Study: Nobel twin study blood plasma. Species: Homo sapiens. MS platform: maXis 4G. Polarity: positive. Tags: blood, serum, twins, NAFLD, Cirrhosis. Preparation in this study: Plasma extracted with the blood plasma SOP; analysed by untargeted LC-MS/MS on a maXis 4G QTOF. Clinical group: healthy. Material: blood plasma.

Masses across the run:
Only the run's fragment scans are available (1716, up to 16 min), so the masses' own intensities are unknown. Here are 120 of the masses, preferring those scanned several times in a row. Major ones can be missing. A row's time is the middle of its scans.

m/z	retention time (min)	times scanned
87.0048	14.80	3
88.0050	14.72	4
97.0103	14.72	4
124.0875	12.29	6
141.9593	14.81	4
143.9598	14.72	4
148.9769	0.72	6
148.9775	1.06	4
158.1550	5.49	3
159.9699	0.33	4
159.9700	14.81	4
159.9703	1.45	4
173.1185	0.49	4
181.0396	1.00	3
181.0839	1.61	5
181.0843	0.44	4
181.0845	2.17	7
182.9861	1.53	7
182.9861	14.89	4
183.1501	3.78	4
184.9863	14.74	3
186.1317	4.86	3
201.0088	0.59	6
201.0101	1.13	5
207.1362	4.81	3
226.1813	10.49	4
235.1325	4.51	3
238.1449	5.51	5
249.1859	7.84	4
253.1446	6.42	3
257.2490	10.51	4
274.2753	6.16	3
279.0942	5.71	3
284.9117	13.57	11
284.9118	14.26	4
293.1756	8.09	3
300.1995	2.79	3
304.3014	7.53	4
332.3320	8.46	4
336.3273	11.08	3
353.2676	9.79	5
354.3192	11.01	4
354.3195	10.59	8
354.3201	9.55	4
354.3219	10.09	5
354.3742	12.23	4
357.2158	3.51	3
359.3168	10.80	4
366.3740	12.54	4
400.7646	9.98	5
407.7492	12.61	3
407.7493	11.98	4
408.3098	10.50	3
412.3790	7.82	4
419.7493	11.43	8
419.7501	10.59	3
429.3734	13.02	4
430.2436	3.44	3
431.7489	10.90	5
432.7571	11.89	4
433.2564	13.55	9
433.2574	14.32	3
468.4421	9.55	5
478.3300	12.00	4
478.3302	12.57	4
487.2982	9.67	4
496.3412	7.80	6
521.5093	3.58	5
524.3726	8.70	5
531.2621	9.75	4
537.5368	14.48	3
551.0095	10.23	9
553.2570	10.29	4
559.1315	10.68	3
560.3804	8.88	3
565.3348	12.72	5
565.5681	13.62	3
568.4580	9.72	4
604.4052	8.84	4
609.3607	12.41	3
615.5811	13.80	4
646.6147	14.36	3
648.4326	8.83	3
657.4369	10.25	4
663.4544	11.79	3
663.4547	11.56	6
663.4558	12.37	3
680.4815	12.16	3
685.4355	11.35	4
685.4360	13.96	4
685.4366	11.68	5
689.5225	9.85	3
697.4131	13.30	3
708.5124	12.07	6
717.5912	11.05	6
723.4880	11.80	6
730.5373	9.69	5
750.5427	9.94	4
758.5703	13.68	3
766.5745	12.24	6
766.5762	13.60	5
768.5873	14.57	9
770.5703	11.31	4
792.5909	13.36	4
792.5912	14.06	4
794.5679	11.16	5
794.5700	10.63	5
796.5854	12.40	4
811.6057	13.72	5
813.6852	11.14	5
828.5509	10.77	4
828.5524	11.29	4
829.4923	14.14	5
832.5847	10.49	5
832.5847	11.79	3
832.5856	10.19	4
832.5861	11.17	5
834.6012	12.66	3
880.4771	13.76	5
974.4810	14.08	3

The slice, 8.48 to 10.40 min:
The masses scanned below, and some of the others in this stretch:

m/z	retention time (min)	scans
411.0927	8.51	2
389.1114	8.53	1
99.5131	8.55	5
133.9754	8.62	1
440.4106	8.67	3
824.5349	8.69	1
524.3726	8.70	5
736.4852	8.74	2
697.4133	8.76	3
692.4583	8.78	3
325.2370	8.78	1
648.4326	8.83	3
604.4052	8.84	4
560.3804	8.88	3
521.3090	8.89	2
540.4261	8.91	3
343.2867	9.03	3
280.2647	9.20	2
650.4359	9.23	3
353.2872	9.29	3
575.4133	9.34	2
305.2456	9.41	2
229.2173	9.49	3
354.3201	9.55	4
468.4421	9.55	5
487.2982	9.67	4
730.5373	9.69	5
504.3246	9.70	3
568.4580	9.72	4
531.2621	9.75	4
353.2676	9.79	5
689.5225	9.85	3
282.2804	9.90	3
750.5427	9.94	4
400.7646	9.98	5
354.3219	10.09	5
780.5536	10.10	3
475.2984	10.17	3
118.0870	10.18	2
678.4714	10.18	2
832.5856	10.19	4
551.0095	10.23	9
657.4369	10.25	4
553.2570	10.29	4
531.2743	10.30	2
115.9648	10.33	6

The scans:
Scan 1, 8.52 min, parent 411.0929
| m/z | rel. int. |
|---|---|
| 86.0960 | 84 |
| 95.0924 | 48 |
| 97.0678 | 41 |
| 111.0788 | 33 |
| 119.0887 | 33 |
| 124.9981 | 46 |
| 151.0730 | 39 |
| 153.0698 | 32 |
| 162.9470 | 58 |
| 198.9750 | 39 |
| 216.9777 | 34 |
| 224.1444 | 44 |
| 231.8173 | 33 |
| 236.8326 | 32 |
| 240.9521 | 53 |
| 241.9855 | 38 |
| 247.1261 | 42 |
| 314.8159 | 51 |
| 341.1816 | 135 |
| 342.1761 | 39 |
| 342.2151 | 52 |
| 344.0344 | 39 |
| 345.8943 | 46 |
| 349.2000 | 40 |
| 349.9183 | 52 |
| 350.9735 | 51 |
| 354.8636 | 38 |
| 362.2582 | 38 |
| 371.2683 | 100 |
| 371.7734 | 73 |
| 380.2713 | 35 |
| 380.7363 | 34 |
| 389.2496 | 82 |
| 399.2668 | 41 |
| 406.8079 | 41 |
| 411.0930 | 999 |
Tentative composition C20H15F3N2NaO3+. This ion alone may not settle the call.

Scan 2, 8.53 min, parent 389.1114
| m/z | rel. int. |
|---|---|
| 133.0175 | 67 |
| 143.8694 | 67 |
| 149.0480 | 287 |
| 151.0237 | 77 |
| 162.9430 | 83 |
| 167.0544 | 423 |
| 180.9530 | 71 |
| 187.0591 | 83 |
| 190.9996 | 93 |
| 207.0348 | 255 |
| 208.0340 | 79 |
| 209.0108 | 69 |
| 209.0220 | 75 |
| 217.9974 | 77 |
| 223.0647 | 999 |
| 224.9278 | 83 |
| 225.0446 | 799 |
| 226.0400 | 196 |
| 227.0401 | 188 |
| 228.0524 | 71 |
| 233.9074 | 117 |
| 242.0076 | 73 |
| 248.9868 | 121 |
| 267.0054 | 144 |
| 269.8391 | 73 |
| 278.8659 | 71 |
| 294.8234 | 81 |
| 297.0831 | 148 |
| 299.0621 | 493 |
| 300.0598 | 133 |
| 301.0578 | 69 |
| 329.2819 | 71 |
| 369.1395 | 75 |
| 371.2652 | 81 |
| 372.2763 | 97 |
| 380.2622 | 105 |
Reads as siloxane background ion.

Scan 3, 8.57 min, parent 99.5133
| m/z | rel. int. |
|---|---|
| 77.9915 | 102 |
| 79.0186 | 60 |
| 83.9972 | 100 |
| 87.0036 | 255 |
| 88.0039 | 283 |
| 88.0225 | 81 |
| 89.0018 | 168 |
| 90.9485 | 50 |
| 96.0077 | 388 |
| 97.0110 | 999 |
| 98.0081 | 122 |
Unknown.

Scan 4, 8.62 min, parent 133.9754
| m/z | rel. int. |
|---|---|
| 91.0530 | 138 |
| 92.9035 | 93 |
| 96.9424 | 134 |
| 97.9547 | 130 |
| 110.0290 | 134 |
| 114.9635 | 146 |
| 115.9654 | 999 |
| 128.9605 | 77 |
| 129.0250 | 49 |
Reads as inorganic or metal-containing ion.

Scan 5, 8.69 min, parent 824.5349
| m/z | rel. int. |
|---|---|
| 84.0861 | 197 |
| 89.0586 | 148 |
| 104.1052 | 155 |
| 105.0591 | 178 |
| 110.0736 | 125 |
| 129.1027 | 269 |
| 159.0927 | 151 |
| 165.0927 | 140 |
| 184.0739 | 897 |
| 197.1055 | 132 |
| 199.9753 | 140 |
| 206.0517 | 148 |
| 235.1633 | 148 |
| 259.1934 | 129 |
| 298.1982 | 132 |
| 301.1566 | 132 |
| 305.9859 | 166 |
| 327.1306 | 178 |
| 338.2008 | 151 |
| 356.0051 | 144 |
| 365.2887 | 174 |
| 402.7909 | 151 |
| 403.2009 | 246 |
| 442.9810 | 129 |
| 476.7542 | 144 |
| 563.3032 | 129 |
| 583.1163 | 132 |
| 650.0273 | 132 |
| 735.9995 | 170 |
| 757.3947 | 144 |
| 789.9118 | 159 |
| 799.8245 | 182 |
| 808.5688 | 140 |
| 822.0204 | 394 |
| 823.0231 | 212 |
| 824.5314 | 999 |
No confident match or formula.

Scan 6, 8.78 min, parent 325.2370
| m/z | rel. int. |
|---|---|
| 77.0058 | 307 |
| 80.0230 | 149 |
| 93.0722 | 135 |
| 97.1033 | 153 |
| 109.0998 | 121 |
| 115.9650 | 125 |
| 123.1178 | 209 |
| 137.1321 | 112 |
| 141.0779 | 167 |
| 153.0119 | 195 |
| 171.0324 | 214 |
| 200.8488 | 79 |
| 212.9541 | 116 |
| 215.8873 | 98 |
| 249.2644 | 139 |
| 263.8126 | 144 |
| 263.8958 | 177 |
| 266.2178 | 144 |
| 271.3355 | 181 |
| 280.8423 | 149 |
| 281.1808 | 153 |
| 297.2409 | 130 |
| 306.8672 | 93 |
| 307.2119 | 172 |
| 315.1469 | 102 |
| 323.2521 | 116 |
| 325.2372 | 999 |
Composition C19H33O4+; not identified further. This scan alone may not settle the call. Some main peaks are unassigned, so the spectrum may be mixed.

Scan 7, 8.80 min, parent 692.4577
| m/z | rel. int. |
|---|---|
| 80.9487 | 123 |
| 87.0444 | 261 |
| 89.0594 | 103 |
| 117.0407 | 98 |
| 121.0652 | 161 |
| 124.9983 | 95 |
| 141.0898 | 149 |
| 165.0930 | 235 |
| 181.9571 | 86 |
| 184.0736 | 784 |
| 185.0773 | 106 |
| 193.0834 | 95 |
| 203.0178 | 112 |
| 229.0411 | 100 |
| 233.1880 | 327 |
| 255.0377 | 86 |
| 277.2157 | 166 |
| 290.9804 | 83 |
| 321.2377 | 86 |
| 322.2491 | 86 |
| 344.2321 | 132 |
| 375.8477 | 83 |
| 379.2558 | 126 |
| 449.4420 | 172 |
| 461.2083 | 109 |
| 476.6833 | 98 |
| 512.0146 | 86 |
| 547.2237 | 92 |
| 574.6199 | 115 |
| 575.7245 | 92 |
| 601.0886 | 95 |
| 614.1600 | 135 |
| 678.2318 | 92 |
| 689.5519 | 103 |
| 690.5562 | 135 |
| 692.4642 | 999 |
No confident match or formula.

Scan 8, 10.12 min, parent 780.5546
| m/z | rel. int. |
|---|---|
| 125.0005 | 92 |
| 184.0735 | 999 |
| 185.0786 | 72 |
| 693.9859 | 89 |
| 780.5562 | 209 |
phosphatidylcholine; PC 36:5; C44H78NO8P; [M+H]+.
Peaks: 125.0005: C2H6O4P+ | 184.0735: C5H15NO4P+ | 780.5562: C44H79NO8P+ precursor

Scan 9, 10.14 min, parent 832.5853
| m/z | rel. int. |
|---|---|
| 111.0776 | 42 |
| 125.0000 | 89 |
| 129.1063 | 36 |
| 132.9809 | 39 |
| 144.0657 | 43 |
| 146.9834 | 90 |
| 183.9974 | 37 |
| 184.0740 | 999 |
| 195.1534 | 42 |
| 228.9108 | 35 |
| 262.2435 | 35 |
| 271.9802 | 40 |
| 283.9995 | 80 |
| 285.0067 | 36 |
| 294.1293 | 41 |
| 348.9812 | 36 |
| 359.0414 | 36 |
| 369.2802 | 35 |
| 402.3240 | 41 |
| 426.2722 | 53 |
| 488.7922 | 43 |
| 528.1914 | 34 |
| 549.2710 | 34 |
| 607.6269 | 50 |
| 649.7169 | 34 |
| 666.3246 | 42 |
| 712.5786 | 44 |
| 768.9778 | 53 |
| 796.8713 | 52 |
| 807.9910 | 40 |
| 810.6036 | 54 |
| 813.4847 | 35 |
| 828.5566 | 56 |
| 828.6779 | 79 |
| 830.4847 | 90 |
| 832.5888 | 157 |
Lipid PC 40:7 (C48H82NO8P, [M+H]+); chains and positions are not fixed.
Peaks: 125.0000: C2H6O4P+ | 144.0657: C6H10NO3+ | 146.9834: C4H4O4P+ | 184.0740: C5H15NO4P+ | 294.1293: C22H16N+ | 712.5786: C45H79NO3P+ | 832.5888: C48H83NO8P+ precursor

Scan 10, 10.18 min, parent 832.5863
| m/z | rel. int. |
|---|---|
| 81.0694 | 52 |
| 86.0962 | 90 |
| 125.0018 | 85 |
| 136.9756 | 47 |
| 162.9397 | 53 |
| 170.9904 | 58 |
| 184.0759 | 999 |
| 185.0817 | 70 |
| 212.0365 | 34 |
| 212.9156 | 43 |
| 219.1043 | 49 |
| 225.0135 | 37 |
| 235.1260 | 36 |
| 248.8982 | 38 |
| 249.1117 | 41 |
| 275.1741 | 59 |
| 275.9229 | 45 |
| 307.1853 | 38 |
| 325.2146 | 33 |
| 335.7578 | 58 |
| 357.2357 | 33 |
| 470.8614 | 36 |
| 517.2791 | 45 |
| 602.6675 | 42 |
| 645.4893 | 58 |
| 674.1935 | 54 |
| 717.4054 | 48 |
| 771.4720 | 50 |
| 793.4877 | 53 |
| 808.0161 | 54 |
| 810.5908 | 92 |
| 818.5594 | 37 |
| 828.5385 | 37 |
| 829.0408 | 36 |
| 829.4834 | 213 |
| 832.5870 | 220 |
Lipid PC 40:7 (C48H82NO8P, [M+H]+); chains and positions are not fixed.
Peaks: 81.0694: C6H9+ | 86.0962: C5H12N+ | 184.0759: C12H10NO+ | 249.1117: C14H17O4+ | 832.5870: C48H83NO8P+ precursor

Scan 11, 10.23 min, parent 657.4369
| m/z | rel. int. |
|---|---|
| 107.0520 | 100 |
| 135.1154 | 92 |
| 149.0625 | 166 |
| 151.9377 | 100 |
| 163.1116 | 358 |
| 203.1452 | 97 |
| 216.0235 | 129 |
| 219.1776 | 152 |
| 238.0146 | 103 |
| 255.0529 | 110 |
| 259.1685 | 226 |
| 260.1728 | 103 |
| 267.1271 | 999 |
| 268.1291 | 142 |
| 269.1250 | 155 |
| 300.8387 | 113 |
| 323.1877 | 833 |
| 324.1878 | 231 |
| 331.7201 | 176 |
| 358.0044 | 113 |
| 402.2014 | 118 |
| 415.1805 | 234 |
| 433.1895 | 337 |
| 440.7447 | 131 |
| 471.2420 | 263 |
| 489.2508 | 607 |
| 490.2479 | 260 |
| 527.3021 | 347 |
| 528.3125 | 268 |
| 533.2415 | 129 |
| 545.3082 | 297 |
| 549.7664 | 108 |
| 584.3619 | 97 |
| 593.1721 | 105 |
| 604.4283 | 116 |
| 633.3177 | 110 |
Composition C39H61O8+; not identified further. This scan alone may not settle the call.

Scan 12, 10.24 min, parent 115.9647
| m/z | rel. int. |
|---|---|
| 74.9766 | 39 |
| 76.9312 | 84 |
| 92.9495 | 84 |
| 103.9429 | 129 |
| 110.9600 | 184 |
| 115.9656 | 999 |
Reads as inorganic or metal-containing ion.

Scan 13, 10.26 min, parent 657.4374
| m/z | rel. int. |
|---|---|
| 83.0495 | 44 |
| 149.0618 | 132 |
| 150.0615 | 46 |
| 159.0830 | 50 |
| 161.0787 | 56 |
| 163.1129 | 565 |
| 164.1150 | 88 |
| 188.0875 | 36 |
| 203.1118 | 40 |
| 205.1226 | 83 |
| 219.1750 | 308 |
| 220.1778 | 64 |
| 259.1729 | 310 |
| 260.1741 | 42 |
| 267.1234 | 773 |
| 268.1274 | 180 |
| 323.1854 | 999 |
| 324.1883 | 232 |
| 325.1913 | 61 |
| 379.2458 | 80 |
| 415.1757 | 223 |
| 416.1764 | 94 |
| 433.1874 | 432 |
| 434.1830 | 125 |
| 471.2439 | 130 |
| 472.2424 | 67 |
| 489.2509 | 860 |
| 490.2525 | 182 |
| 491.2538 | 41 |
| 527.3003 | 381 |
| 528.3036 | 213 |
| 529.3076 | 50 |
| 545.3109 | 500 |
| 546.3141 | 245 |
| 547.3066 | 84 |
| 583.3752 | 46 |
Tentatively CC(C)(C)c1cc(CCC(=O)OCC(CO)(CO)COC(=O)CCc2cc(C(C)(C)C)c(O)c(C(C)(C)C)c2)cc(C(C)(C)C)c1O (C39H60O8, [M+H]+). Likely class: Benzene and substituted derivatives.
Chance of each structure for C39H60O8 [M+H]+: CC(C)(C)c1cc(CCC(=O)OCC(CO)(CO)COC(=O)CCc2cc(C(C)(C)C)c(O)c(C(C)(C)C)c2)cc(C(C)(C)C)c1O, p=59% | CC(C)(C)c1cc(CCC(=O)OCC(C)(COC(=O)CCc2cc(C(C)(C)C)c(O)c(C(C)(C)C)c2)C(O)O)cc(C(C)(C)C)c1O, p=4% | something else, p=37%
Peaks: 83.0495: C5H7O+ | 205.1226: C13H17O2+ | 219.1750: C15H23O+ | 267.1234: C14H19O5+ | 323.1854: C18H27O5+ | 379.2458: C22H35O5+ | 415.1757: C23H27O7+ | 433.1874: C23H29O8+ | 489.2509: C27H37O8+ | 527.3003: C31H43O7+ | 545.3109: C31H45O8+

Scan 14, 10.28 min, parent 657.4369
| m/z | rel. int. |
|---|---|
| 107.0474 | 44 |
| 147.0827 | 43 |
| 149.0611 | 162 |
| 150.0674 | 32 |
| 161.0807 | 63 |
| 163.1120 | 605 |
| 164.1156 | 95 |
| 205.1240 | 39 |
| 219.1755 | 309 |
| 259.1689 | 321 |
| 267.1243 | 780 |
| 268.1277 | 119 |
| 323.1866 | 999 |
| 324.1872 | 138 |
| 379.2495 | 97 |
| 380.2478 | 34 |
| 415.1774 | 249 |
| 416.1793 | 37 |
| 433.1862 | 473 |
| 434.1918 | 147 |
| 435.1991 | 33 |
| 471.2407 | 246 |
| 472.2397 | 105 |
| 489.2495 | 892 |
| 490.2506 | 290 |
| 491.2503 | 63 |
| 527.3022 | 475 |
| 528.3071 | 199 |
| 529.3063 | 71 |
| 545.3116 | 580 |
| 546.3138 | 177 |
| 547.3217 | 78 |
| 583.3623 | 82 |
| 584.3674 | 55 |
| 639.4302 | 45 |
Tentatively CC(C)(C)c1cc(CCC(=O)OCC(CO)(CO)COC(=O)CCc2cc(C(C)(C)C)c(O)c(C(C)(C)C)c2)cc(C(C)(C)C)c1O (C39H60O8, [M+H]+).
Chance of each structure for C39H60O8 [M+H]+: CC(C)(C)c1cc(CCC(=O)OCC(CO)(CO)COC(=O)CCc2cc(C(C)(C)C)c(O)c(C(C)(C)C)c2)cc(C(C)(C)C)c1O, p=61% | CC(C)(C)c1cc(CCC(=O)OCC(C)(COC(=O)CCc2cc(C(C)(C)C)c(O)c(C(C)(C)C)c2)C(O)O)cc(C(C)(C)C)c1O, p=7% | something else, p=32%
Peaks: 161.0807: C7H13O4+ | 163.1120: C11H15O+ | 219.1755: C15H23O+ | 259.1689: C17H23O2+ | 323.1866: C18H27O5+ | 379.2495: C22H35O5+ | 415.1774: C23H27O7+ | 433.1862: C23H29O8+ | 489.2495: C27H37O8+ | 527.3022: C31H43O7+ | 545.3116: C31H45O8+ | 583.3623: C35H51O7+ loss of C4H10O

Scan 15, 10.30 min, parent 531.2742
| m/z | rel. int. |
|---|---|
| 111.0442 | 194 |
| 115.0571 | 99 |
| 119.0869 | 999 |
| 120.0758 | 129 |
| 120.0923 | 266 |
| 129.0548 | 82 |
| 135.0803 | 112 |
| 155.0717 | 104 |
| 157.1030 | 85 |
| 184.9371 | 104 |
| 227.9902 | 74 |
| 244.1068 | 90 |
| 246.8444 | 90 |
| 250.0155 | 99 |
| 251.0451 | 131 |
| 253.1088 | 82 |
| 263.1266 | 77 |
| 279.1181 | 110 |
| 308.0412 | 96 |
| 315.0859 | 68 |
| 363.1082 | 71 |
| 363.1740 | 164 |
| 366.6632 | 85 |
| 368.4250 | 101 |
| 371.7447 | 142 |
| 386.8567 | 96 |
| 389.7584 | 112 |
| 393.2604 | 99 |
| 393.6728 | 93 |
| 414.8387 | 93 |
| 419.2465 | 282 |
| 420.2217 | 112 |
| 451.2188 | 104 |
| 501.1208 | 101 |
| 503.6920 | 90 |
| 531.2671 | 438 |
Not annotated.

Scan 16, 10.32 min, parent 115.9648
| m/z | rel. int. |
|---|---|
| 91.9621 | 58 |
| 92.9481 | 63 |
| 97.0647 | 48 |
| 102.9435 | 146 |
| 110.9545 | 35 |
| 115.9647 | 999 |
Reads as inorganic or metal-containing ion.

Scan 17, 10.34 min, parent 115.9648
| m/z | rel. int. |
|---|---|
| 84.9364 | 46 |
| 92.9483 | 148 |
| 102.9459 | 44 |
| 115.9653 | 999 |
Reads as inorganic or metal-containing ion. This scan alone may not settle the call.

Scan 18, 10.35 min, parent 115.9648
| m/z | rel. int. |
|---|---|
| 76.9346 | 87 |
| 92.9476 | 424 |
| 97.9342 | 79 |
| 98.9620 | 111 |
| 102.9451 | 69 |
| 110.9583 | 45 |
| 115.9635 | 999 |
Reads as inorganic or metal-containing ion.

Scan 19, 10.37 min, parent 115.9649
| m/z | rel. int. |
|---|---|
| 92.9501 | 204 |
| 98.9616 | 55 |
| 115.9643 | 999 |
Reads as inorganic or metal-containing ion. This scan alone may not settle the call.

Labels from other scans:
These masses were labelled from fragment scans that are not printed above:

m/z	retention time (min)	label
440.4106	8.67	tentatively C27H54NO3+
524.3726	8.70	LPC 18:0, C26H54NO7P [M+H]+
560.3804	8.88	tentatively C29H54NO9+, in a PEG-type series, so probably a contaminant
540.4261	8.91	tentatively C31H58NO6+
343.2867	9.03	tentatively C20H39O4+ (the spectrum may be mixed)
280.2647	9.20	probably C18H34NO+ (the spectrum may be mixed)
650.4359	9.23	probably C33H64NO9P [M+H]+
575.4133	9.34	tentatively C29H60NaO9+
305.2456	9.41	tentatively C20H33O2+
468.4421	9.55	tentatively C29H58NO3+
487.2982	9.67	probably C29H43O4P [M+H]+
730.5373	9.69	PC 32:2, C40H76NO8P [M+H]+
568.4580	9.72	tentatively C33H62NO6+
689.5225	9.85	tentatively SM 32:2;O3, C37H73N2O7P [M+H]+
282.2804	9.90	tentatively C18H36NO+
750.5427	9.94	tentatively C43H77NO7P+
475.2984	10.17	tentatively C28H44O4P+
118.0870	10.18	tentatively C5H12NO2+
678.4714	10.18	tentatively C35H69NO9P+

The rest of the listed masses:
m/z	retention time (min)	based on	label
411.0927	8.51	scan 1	tentatively C20H15F3N2NaO3+
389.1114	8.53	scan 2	probably a siloxane background ion
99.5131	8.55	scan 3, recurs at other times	unassigned (perhaps background, or a peak's tail)
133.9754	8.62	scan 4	probably an inorganic or metal-containing ion
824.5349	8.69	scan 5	unassigned
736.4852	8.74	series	probably an ethoxylated polymer, one of a series 44.026 Da apart in neutral mass
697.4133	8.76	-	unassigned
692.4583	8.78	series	probably an ethoxylated polymer, one of a series 44.026 Da apart in neutral mass
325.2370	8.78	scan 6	probably C19H33O4+ (the spectrum may be mixed)
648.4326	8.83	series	probably an ethoxylated polymer, one of a series 44.026 Da apart in neutral mass
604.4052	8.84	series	probably an ethoxylated polymer, one of a series 44.026 Da apart in neutral mass
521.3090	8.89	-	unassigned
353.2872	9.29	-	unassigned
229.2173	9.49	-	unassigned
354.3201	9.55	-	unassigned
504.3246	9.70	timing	probably [M+NH4]+ of the molecule that gives 487.2982 (C29H43O4P)
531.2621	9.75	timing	probably [M+2Na-H]+ of the molecule that gives 487.2982 (C29H43O4P)
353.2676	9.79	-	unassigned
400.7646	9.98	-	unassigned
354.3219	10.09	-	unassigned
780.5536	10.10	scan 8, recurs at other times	PC 36:5, C44H78NO8P [M+H]+ (perhaps background, or a peak's tail)
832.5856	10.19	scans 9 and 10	PC 40:7, C48H82NO8P [M+H]+
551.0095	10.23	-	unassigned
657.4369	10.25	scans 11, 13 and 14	tentatively CC(C)(C)c1cc(CCC(=O)OCC(CO)(CO)COC(=O)CCc2cc(C(C)(C)C)c(O)c(C(C)(C)C)c2)cc(C(C)(C)C)c1O, C39H60O8 [M+H]+, usually a lab contaminant
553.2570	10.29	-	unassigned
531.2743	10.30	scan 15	unassigned
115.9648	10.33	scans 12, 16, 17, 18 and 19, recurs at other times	probably an inorganic or metal-containing ion (perhaps background, or a peak's tail)

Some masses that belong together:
- At 9.67 min, 3 masses probably come from one molecule, C29H43O4P: 487.2982 [M+H]+, 504.3246 [M+NH4]+ and 531.2621 [M+2Na-H]+.